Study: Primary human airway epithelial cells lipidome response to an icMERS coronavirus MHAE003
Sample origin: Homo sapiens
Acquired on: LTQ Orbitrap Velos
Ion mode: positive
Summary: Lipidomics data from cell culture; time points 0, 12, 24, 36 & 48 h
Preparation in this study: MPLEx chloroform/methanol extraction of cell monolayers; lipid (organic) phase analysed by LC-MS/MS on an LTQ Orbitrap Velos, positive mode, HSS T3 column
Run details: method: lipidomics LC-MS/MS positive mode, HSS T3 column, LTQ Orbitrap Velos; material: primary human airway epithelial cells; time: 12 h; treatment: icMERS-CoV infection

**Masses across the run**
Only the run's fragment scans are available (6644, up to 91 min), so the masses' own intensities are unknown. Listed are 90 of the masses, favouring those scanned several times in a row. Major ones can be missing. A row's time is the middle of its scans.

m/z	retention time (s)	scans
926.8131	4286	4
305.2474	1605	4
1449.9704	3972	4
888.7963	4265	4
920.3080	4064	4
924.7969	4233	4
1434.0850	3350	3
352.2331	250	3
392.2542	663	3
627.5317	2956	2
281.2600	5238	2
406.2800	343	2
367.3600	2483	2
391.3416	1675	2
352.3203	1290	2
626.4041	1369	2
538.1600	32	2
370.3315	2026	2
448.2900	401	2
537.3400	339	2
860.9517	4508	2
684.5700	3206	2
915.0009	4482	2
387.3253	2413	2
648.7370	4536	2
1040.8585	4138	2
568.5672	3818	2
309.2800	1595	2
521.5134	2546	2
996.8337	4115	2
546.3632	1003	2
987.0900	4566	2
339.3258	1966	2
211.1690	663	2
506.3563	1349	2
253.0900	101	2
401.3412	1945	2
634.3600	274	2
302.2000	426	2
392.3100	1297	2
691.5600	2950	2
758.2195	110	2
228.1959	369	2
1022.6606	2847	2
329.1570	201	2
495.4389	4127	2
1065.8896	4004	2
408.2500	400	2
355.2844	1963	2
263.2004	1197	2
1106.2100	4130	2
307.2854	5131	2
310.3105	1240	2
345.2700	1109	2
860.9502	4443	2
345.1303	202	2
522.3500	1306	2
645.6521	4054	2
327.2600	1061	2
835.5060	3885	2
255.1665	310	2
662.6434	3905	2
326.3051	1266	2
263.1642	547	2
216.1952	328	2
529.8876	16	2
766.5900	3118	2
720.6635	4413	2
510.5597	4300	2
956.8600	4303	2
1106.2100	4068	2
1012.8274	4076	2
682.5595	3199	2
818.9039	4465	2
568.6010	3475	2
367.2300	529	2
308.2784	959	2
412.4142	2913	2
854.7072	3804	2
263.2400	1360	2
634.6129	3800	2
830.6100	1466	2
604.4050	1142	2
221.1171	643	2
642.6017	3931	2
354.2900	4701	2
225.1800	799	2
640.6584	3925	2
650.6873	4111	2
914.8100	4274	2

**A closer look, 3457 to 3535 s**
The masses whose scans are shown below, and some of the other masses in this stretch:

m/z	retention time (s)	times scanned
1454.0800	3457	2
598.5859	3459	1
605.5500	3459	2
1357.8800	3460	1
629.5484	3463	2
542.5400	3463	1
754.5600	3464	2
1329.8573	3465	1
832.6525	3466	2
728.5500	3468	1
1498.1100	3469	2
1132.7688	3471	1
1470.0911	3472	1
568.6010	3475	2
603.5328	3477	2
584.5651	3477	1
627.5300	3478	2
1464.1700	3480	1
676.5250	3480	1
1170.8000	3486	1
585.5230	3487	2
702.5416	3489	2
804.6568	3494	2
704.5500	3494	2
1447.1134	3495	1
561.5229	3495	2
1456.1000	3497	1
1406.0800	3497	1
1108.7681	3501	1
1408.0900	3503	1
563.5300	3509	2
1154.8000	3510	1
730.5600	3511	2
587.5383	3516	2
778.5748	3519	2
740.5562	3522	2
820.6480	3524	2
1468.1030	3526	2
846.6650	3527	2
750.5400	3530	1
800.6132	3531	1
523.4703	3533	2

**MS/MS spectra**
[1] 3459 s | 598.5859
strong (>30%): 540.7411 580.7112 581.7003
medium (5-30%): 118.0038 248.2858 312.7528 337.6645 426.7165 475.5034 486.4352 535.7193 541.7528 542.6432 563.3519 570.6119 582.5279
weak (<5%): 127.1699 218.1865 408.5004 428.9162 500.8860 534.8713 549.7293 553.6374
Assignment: Reads as inorganic or metal-containing ion.

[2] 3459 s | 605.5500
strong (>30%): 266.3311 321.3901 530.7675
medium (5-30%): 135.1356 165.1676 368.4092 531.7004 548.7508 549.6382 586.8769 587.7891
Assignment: Ion formula C39H73O4+; adduct and structure open. This scan alone may not settle the call.

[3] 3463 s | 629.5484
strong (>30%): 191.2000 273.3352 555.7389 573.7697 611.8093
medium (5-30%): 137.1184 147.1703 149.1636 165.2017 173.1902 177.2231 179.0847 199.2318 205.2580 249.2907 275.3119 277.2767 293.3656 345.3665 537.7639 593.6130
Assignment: Ion formula C41H73O4+; adduct and structure open. This scan alone may not settle the call.

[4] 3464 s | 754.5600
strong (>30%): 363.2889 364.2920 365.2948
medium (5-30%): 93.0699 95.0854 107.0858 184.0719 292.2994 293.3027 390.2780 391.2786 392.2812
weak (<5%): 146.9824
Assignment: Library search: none. No formula scored well. Fragments with one fitting formula: 107.0858 C8H11+, 95.0854 C7H11+, 93.0699 C7H9+.

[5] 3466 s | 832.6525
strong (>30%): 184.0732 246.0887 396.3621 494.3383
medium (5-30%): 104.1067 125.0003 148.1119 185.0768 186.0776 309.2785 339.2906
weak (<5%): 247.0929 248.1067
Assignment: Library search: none. No formula scored well. Fragments with one fitting formula: 148.1119 C10H14N+, 104.1067 C5H14NO+.

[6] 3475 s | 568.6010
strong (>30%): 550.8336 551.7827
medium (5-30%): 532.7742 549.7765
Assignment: Ion formula C37H78NO2+; adduct and structure open. This scan alone may not settle the call.

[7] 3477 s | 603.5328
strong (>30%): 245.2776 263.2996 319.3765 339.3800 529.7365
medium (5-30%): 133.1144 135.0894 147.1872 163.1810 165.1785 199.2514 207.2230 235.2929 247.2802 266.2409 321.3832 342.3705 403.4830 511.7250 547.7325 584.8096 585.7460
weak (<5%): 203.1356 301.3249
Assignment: Tentative composition C39H71O4+. This scan alone may not settle the call.

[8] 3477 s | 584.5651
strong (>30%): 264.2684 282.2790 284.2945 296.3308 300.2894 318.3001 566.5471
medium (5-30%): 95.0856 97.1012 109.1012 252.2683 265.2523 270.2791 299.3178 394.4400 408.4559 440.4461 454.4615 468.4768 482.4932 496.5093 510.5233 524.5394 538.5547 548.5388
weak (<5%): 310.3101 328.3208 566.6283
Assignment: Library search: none. No formula scored well. Fragments with one fitting formula: 109.1012 C8H13+, 97.1012 C7H13+, 95.0856 C7H11+.

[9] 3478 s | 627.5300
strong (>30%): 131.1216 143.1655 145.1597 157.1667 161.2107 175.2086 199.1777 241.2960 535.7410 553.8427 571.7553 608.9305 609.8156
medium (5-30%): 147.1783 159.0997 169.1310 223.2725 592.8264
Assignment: Ion formula C41H71O4+; adduct and structure open. This scan alone may not settle the call.

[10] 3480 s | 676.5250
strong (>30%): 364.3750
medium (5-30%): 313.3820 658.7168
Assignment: Ion formula C37H75NO7P+; adduct and structure open. This scan alone may not settle the call. Some main peaks are unassigned, so the spectrum may be mixed.

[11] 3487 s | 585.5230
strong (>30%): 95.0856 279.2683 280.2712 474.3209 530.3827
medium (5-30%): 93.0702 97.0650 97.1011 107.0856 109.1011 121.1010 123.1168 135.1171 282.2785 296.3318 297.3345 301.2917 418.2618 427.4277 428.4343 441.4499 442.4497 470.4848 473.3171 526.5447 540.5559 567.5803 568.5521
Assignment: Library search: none. No formula scored well. Fragments with one fitting formula: 135.1171 C10H15+, 123.1168 C9H15+, 121.1010 C9H13+, 109.1011 C8H13+, 107.0856 C8H11+, 97.1011 C7H13+, 97.0650 C6H9O+, 95.0856 C7H11+, 93.0702 C7H9+.

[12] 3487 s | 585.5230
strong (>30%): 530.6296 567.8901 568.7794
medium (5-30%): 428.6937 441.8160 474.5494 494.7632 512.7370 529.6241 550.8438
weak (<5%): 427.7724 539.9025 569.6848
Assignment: Reads as inorganic or metal-containing ion.

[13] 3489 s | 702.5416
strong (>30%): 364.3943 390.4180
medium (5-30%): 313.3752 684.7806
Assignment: Tentative composition C39H77NO7P+.
Peaks:
- 364.3943 C25H50N+

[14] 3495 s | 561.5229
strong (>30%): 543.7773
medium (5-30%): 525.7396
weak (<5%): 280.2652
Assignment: Reads as inorganic or metal-containing ion.

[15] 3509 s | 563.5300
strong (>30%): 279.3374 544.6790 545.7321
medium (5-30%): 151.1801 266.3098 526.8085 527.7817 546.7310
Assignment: Reads as inorganic or metal-containing ion.

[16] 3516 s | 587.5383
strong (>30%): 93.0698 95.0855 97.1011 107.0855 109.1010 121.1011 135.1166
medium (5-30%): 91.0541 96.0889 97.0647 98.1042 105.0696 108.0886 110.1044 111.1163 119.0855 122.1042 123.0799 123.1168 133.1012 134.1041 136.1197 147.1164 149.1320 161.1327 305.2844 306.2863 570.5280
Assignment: Tentative composition C39H71O3+.
Peaks:
- 91.0541 C7H7+
- 93.0698 C7H9+
- 95.0855 C7H11+
- 97.0647 C6H9O+
- 97.1011 C7H13+
- 105.0696 C8H9+
- 107.0855 C8H11+
- 109.1010 C8H13+
- 111.1163 C8H15+
- 119.0855 C9H11+
- 121.1011 C9H13+
- 123.0799 C8H11O+
- 123.1168 C9H15+
- 133.1012 C10H13+
- 135.1166 C10H15+
- 147.1164 C11H15+
- 149.1320 C11H17+
- 161.1327 C12H17+
- 305.2844 C21H37O+

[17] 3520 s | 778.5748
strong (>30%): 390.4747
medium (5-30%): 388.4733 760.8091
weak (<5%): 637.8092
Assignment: Ion formula C45H81NO7P+; adduct and structure open. This scan alone may not settle the call. Some main peaks are unassigned, so the spectrum may be mixed.

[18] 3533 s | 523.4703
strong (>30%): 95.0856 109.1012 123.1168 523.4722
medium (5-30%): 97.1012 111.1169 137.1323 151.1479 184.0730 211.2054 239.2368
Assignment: Tentative composition C33H63O4+.
Peaks:
- 95.0856 C7H11+
- 97.1012 C7H13+
- 109.1012 C8H13+
- 111.1169 C8H15+
- 123.1168 C9H15+
- 137.1323 C10H17+
- 151.1479 C11H19+
- 211.2054 C14H27O+
- 239.2368 C16H31O+
- 523.4722 C33H63O4+ (precursor)

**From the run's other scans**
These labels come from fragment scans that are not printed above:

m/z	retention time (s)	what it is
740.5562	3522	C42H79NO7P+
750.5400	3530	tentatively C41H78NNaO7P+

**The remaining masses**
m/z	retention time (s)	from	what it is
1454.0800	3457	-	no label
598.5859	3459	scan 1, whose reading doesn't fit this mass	no label
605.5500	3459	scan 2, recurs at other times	probably C39H73O4+ (perhaps background, or a peak's tail)
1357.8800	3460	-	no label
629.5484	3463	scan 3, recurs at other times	probably C41H73O4+ (perhaps background, or a peak's tail)
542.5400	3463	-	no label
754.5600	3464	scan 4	no label
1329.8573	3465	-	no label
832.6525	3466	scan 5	no label
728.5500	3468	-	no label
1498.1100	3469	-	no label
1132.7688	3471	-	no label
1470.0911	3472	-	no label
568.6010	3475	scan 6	probably C37H78NO2+
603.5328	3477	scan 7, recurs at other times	tentatively C39H71O4+ (perhaps background, or a peak's tail)
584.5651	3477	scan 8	no label
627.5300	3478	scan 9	probably C41H71O4+
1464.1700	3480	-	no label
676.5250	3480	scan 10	probably C37H75NO7P+ (the spectrum may be mixed)
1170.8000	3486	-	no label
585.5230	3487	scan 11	no label
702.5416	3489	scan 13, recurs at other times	tentatively C39H77NO7P+ (perhaps background, or a peak's tail)
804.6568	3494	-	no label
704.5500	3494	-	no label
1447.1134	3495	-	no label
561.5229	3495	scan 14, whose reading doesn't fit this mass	no label
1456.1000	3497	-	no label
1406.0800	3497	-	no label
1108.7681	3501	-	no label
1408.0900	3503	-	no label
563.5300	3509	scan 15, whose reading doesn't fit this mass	no label
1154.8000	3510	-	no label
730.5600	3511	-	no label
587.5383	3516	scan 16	tentatively C39H71O3+
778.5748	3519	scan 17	probably C45H81NO7P+ (the spectrum may be mixed)
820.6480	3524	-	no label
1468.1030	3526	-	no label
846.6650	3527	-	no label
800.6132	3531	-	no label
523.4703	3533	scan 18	tentatively C33H63O4+